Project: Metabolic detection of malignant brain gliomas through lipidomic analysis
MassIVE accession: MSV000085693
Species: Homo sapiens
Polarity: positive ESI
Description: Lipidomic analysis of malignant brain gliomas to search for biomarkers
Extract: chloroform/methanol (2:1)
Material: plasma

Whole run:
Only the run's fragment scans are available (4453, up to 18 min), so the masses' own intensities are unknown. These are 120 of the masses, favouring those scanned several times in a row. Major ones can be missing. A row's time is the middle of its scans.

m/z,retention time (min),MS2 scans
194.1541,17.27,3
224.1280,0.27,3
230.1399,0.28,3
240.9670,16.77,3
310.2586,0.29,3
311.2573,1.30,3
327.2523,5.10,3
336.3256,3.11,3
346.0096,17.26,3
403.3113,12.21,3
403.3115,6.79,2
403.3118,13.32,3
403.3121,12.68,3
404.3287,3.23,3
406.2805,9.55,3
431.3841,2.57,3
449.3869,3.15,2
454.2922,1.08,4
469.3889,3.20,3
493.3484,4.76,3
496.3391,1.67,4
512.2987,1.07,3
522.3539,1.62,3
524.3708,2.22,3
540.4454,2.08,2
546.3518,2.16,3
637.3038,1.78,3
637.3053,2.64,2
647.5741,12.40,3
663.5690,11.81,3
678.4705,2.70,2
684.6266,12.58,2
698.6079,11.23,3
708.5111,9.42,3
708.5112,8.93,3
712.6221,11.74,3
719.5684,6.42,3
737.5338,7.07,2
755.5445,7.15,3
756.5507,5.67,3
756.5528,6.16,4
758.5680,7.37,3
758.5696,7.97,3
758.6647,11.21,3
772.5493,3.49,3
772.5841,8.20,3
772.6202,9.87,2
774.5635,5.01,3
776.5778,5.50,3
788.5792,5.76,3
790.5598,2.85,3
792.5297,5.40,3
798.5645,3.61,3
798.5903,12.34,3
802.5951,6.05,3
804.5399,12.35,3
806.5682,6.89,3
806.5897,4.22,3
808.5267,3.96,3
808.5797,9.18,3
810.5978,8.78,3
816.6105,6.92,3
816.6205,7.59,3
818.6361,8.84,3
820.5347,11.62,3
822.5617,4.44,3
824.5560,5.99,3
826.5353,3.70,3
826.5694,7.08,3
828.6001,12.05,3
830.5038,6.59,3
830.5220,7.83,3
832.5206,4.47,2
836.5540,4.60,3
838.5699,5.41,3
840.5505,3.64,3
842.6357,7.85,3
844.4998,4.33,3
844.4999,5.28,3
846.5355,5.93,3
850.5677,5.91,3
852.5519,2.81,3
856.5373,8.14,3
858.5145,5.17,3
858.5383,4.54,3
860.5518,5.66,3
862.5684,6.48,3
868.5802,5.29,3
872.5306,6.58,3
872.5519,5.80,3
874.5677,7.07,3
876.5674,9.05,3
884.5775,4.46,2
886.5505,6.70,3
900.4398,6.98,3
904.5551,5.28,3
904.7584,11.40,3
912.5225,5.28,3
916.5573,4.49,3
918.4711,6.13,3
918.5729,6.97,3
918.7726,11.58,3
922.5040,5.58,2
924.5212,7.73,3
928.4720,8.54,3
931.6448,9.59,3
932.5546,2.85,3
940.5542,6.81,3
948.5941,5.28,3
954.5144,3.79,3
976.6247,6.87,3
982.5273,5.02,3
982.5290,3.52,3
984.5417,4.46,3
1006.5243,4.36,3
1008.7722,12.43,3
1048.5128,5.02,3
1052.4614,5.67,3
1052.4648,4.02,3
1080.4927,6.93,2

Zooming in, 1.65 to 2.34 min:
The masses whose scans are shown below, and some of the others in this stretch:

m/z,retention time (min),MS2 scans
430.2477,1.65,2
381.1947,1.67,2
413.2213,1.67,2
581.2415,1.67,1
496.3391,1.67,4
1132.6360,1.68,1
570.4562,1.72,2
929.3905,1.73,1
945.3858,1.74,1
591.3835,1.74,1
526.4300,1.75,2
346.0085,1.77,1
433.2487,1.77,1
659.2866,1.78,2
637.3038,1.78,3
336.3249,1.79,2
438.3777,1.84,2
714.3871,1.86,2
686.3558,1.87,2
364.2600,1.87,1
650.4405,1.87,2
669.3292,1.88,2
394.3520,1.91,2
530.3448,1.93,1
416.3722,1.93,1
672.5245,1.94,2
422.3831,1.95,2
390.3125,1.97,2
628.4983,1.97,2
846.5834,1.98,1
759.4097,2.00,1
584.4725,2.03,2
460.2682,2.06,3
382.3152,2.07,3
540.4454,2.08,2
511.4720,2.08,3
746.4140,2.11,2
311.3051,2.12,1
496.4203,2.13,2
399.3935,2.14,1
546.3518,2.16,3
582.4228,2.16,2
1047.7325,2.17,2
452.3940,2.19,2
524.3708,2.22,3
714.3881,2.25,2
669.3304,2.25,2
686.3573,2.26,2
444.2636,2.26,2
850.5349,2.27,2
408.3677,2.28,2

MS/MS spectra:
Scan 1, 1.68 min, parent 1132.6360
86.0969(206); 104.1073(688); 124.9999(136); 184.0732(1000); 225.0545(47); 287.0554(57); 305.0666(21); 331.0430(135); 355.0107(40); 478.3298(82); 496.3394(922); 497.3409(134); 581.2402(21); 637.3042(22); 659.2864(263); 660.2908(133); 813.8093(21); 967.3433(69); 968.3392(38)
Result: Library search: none. No formula scored well. By mass alone: 104.1073 C5H14NO+, 86.0969 C5H12N+. Commonly read as 104.1073 (choline), though other structures fit.

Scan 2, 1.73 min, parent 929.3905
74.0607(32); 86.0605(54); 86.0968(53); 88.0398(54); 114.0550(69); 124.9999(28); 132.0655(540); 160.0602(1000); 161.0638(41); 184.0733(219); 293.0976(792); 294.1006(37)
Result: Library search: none. No formula scored well. By mass alone: 132.0655 C5H10NO3+, 114.0550 C5H8NO2+, 88.0398 C3H6NO2+, 86.0968 C5H12N+, 86.0605 C4H8NO+.

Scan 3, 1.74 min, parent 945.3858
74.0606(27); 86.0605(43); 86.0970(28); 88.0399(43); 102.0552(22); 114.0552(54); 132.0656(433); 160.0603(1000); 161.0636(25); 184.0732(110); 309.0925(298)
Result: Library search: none. No formula scored well. By mass alone: 132.0656 C5H10NO3+, 114.0552 C5H8NO2+.

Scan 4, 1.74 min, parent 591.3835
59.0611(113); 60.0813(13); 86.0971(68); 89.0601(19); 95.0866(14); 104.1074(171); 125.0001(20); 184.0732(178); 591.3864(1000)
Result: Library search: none. No formula scored well. By mass alone: 104.1074 C5H14NO+, 95.0866 C7H11+, 89.0601 C4H9O2+, 86.0971 C5H12N+, 60.0813 C3H10N+, 59.0611 C2H7N2+. Commonly read as 104.1074 (choline), though other structures fit.

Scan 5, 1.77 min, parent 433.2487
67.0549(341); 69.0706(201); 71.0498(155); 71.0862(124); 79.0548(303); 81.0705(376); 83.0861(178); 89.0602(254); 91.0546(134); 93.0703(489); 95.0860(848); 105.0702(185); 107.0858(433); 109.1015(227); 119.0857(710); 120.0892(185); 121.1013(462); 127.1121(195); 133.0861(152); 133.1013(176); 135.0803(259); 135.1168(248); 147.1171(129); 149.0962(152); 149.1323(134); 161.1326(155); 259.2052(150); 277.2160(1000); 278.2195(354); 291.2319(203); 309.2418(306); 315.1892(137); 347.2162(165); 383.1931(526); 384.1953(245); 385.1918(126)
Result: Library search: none. No formula scored well. By mass alone: 161.1326 C12H17+, 149.1323 C11H17+, 147.1171 C11H15+, 135.1168 C10H15+, 133.1013 C10H13+, 121.1013 C9H13+, 119.0857 C9H11+, 109.1015 C8H13+, 107.0858 C8H11+, 105.0702 C8H9+, 95.0860 C7H11+, 93.0703 C7H9+, 91.0546 C7H7+, 89.0602 C4H9O2+, 83.0861 C6H11+, 81.0705 C6H9+, 79.0548 C6H7+, 71.0862 C5H11+, 71.0498 C4H7O+, 69.0706 C5H9+, 67.0549 C5H7+. Commonly read as 89.0602 (polyethylene glycol unit), though other structures fit.

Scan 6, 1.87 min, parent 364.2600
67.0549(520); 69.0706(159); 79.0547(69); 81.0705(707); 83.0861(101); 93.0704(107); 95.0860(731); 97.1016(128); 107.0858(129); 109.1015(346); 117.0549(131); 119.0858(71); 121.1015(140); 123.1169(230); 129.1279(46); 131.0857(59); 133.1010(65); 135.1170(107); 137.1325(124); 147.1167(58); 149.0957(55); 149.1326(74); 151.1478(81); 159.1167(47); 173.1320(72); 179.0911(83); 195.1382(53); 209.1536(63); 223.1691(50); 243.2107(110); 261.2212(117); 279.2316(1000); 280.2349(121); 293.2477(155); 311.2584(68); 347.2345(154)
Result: Ion formula probably C19H39ClNO3+. This ion alone may not settle the call. (p = 0.69).
Peaks:
  67.0549 = C5H7+
  69.0706 = C5H9+
  79.0547 = C6H7+
  81.0705 = C6H9+
  83.0861 = C6H11+
  93.0704 = C7H9+
  95.0860 = C7H11+
  97.1016 = C7H13+
  107.0858 = C8H11+
  109.1015 = C8H13+
  117.0549 = C5H9O3+
  119.0858 = C9H11+
  121.1015 = C9H13+
  123.1169 = C9H15+
  129.1279 = C8H17O+
  131.0857 = C10H11+
  133.1010 = C10H13+
  135.1170 = C10H15+
  137.1325 = C10H17+
  147.1167 = C11H15+
  149.0957 = C10H13O+
  149.1326 = C11H17+
  151.1478 = C11H19+
  159.1167 = C12H15+
  173.1320 = C13H17+
  195.1382 = C12H19O2+
  347.2345 = C19H36ClO3+

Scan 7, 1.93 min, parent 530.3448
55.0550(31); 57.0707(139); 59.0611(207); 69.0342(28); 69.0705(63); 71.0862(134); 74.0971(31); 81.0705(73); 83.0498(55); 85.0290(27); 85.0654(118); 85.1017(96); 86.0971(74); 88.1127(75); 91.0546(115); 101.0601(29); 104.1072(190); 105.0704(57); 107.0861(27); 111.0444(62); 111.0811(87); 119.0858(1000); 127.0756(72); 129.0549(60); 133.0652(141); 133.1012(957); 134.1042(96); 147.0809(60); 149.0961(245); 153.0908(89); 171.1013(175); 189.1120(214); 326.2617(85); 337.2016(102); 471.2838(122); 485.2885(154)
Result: Ion C31H48NO6+, likely [M+NH4]+ of C31H44O6; structure open. A better scan would help confirm this. (p = 0.79).
Peaks:
  57.0707 = C4H9+
  69.0705 = C5H9+
  71.0862 = C5H11+
  81.0705 = C6H9+
  83.0498 = C5H7O+
  85.0654 = C5H9O+
  85.1017 = C6H13+
  91.0546 = C7H7+
  105.0704 = C8H9+
  111.0444 = C6H7O2+
  111.0811 = C7H11O+
  119.0858 = C9H11+
  127.0756 = C7H11O2+
  129.0549 = C6H9O3+
  133.0652 = C9H9O+
  133.1012 = C10H13+
  147.0809 = C10H11O+
  149.0961 = C10H13O+
  153.0908 = C9H13O2+
  171.1013 = C9H15O3+
  189.1120 = C9H17O4+
  337.2016 = C19H29O5+
  485.2885 = C29H41O6+

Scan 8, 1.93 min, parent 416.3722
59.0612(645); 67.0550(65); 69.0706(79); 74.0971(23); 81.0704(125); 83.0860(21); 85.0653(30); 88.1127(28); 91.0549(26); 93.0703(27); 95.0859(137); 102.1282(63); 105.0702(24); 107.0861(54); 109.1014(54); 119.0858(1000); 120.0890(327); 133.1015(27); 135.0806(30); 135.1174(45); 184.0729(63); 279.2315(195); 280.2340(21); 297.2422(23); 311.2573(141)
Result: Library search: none. No formula scored well. By mass alone: 119.0858 C9H11+, 109.1014 C8H13+, 107.0861 C8H11+, 102.1282 C6H16N+, 95.0859 C7H11+, 81.0704 C6H9+, 69.0706 C5H9+, 67.0550 C5H7+, 59.0612 C2H7N2+.

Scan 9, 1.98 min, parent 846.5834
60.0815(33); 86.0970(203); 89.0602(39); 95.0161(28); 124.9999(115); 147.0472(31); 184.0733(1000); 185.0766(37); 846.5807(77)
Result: Ion formula probably C45H85NO11P+. A better scan would help confirm this. (p = 0.78).
Peaks:
  86.0970 = C5H12N+
  124.9999 = C2H6O4P+
  846.5807 = C45H85NO11P+ precursor

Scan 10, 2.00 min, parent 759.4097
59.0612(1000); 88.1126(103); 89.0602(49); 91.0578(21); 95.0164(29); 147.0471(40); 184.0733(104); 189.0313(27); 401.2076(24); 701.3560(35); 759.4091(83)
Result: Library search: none. No formula scored well. By mass alone: 88.1126 C5H14N+, 59.0612 C2H7N2+.

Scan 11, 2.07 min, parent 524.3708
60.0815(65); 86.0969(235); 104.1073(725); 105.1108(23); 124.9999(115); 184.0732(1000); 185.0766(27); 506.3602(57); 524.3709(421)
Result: Level 3: LPC 18:0 | C26H54NO7P | [M+H]+.
Peaks:
  60.0815 = C3H10N+
  86.0969 = C5H12N+
  104.1073 = C5H14NO+
  124.9999 = C2H6O4P+
  506.3602 = C26H53NO6P+
  524.3709 = C26H55NO7P+ precursor

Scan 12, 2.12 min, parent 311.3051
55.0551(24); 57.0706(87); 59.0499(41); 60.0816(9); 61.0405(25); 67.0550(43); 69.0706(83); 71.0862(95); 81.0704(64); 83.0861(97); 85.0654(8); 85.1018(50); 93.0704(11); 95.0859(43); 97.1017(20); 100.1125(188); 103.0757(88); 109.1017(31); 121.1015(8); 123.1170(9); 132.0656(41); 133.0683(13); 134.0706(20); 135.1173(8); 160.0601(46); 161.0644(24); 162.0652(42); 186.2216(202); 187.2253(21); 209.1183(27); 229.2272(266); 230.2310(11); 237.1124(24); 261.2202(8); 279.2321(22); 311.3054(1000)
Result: Likely 1-cyclohexyl-3-dodecylurea, CCCCCCCCCCCCNC(=O)NC1CCCCC1 or a close isomer (C19H38N2O, [M+H]+). (p = 0.75).
Peaks:
  55.0551 = C4H7+
  57.0706 = C4H9+
  59.0499 = C3H7O+
  67.0550 = C5H7+
  69.0706 = C5H9+
  71.0862 = C5H11+
  81.0704 = C6H9+
  83.0861 = C6H11+
  85.1018 = C6H13+
  95.0859 = C7H11+
  97.1017 = C7H13+
  100.1125 = C6H14N+
  109.1017 = C8H13+
  186.2216 = C12H28N+
  229.2272 = C13H29N2O+
  311.3054 = C19H39N2O+ precursor

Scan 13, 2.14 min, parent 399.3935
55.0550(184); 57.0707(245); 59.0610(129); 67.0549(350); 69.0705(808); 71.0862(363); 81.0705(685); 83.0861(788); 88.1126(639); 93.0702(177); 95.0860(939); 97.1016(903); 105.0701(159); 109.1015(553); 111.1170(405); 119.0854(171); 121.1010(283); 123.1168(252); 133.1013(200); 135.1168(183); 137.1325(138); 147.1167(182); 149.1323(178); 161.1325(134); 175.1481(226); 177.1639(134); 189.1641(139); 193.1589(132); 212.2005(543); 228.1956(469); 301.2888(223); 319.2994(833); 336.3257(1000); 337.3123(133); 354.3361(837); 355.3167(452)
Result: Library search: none. Candidate ion formulas, none certain: C24H51N2O2+, score 0.45. Losses from the precursor: C2H7N to 354.3361. By mass alone: 161.1325 C12H17+, 149.1323 C11H17+, 147.1167 C11H15+, 137.1325 C10H17+, 135.1168 C10H15+, 133.1013 C10H13+, 123.1168 C9H15+, 121.1010 C9H13+, 119.0854 C9H11+, 111.1170 C8H15+, 109.1015 C8H13+, 105.0701 C8H9+, 97.1016 C7H13+, 95.0860 C7H11+, 93.0702 C7H9+, 88.1126 C5H14N+, 83.0861 C6H11+, 81.0705 C6H9+, 71.0862 C5H11+, 69.0705 C5H9+, 67.0549 C5H7+, 59.0610 C2H7N2+, 57.0707 C4H9+, 55.0550 C4H7+.

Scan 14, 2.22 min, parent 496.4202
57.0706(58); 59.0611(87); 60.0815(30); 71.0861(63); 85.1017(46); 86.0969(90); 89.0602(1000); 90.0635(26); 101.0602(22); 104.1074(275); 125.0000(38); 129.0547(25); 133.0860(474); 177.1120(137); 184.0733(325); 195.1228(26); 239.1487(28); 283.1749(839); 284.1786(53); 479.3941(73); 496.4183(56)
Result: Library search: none. No formula scored well. By mass alone: 104.1074 C5H14NO+, 89.0602 C4H9O2+, 86.0969 C5H12N+, 71.0861 C5H11+, 59.0611 C2H7N2+, 57.0706 C4H9+. Commonly read as 104.1074 (choline), 89.0602 (polyethylene glycol unit), though other structures fit.

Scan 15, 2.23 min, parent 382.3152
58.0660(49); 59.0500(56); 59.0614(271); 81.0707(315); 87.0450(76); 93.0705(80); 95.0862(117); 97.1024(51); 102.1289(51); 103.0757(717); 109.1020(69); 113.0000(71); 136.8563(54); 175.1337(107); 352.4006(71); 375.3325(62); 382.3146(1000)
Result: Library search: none. No formula scored well. By mass alone: 109.1020 C8H13+, 102.1289 C6H16N+, 97.1024 C7H13+, 95.0862 C7H11+, 93.0705 C7H9+, 87.0450 C4H7O2+, 81.0707 C6H9+, 59.0614 C2H7N2+, 59.0500 C3H7O+, 58.0660 C3H8N+.

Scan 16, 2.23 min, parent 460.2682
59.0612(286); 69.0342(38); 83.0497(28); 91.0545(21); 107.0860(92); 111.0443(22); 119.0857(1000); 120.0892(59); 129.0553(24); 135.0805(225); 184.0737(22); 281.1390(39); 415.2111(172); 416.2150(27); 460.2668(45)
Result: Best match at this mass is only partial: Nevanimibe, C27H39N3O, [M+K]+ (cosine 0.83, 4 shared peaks). No formula scored well. Losses from the precursor: C2H7N to 415.2111. By mass alone: 119.0857 C9H11+, 107.0860 C8H11+, 59.0612 C2H7N2+.

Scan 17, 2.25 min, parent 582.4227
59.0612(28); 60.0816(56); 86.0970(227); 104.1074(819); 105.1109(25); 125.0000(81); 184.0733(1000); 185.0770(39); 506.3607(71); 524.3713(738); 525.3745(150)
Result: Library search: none. No formula scored well. By mass alone: 104.1074 C5H14NO+, 86.0970 C5H12N+, 60.0816 C3H10N+. Commonly read as 104.1074 (choline), though other structures fit.

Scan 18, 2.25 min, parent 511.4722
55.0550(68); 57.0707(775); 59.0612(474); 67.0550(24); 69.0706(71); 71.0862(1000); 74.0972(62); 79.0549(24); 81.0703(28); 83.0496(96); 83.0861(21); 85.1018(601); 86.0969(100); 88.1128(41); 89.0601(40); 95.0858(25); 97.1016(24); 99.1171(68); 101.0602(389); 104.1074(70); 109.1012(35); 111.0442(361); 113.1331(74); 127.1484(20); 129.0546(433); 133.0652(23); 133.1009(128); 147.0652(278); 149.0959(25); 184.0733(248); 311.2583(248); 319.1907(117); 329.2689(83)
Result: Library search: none. No formula scored well. By mass alone: 133.1009 C10H13+, 113.1331 C8H17+, 104.1074 C5H14NO+, 99.1171 C7H15+, 86.0969 C5H12N+, 85.1018 C6H13+, 74.0972 C4H12N+, 71.0862 C5H11+, 69.0706 C5H9+, 59.0612 C2H7N2+, 57.0707 C4H9+, 55.0550 C4H7+.

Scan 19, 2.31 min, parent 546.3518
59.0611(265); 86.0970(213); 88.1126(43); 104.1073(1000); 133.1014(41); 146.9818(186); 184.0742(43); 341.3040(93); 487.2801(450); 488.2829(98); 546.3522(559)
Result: This mass peaks at the same time as that of scan 11, and the two masses fit one molecule, C26H54NO7P, as [M+H]+ there and [M+Na]+ here. So this ion is probably C26H54NNaO7P+.
Peaks:
  86.0970 = C5H12N+
  88.1126 = C5H14N+
  104.1073 = C5H14NO+
  133.1014 = C10H13+
  146.9818 = C2H5NaO4P+
  341.3040 = C21H41O3+
  487.2801 = C23H45NaO7P+
  546.3522 = C26H54NNaO7P+ precursor

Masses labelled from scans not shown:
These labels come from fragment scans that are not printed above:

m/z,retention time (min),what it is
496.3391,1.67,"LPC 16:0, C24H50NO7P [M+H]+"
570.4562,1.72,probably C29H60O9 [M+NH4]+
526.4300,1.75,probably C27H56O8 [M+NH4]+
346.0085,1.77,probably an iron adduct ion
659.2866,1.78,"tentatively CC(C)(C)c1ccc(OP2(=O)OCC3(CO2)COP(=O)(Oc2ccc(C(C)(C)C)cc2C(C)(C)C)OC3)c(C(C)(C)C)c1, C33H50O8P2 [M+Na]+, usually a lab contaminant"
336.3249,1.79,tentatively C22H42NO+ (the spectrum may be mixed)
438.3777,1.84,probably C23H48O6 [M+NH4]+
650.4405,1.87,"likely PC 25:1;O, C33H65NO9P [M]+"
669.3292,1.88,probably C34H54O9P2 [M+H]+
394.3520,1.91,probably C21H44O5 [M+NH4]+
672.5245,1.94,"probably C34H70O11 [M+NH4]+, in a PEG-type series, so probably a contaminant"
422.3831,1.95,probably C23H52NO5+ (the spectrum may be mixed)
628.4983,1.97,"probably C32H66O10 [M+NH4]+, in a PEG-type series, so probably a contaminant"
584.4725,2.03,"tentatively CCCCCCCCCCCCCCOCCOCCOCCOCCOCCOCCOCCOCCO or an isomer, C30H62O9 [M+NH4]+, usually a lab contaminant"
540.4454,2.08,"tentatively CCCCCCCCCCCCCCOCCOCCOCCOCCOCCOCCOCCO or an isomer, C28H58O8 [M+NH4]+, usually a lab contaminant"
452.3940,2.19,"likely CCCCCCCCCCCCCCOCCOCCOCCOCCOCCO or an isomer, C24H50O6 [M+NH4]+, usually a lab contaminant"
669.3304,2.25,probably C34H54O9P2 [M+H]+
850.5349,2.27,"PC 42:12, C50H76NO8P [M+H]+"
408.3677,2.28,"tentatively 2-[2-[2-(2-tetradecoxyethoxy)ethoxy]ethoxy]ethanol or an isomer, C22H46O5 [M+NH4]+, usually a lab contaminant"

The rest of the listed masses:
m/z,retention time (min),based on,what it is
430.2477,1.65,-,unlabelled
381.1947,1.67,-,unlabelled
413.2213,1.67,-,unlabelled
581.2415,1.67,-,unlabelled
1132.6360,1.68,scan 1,unlabelled
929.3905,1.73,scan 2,unlabelled
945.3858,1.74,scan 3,unlabelled
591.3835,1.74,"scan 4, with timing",probably [M+K]+ of the molecule that gives 570.4562 (C29H60O9)
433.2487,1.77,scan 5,unlabelled
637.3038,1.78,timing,"probably [M+H]+ of the molecule that gives 659.2866 (C33H50O8P2), usually a lab contaminant"
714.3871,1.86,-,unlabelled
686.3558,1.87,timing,probably [M+NH4]+ of the molecule that gives 669.3292 (C34H54O9P2)
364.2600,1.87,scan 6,tentatively C19H39ClNO3+
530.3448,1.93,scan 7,probably C31H44O6 [M+NH4]+
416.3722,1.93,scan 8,unlabelled
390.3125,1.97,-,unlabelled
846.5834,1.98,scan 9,tentatively C45H85NO11P+
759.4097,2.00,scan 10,unlabelled
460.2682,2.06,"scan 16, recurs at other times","unlabelled (perhaps background, or a peak's tail)"
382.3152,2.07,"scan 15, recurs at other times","unlabelled (perhaps background, or a peak's tail)"
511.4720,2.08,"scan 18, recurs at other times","unlabelled (perhaps background, or a peak's tail)"
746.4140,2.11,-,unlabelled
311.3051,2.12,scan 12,"likely 1-cyclohexyl-3-dodecylurea or an isomer, C19H38N2O [M+H]+, usually a lab contaminant"
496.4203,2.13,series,"probably an ethoxylated polymer, in a series with steps of C2H4O"
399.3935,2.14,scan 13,unlabelled
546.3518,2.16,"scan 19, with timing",probably [M+Na]+ of the molecule that gives 524.3708 (LPC 18:0)
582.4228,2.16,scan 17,unlabelled
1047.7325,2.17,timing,probably [2M+H]+ of the molecule that gives 524.3708 (LPC 18:0)
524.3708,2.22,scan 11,"LPC 18:0, C26H54NO7P [M+H]+"
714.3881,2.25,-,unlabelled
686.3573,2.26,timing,probably [M+NH4]+ of the molecule that gives 669.3304 (C34H54O9P2)
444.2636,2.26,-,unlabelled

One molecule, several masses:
- At 1.72 min, 2 masses probably come from one molecule, C29H60O9: 570.4562 [M+NH4]+ and 591.3835 [M+K]+.
- At 1.78 min, 2 masses probably come from one molecule, tentatively CC(C)(C)c1ccc(OP2(=O)OCC3(CO2)COP(=O)(Oc2ccc(C(C)(C)C)cc2C(C)(C)C)OC3)c(C(C)(C)C)c1 (C33H50O8P2), usually a lab contaminant: 659.2866 [M+Na]+ and 637.3038 [M+H]+.
- At 1.88 min, 2 masses probably come from one molecule, C34H54O9P2: 669.3292 [M+H]+ and 686.3558 [M+NH4]+.
- At 2.22 min, 3 masses probably come from one molecule, LPC 18:0 (C26H54NO7P): 524.3708 [M+H]+, 546.3518 [M+Na]+ and 1047.7325 [2M+H]+.
- At 2.25 min, 2 masses probably come from one molecule, C34H54O9P2: 669.3304 [M+H]+ and 686.3573 [M+NH4]+.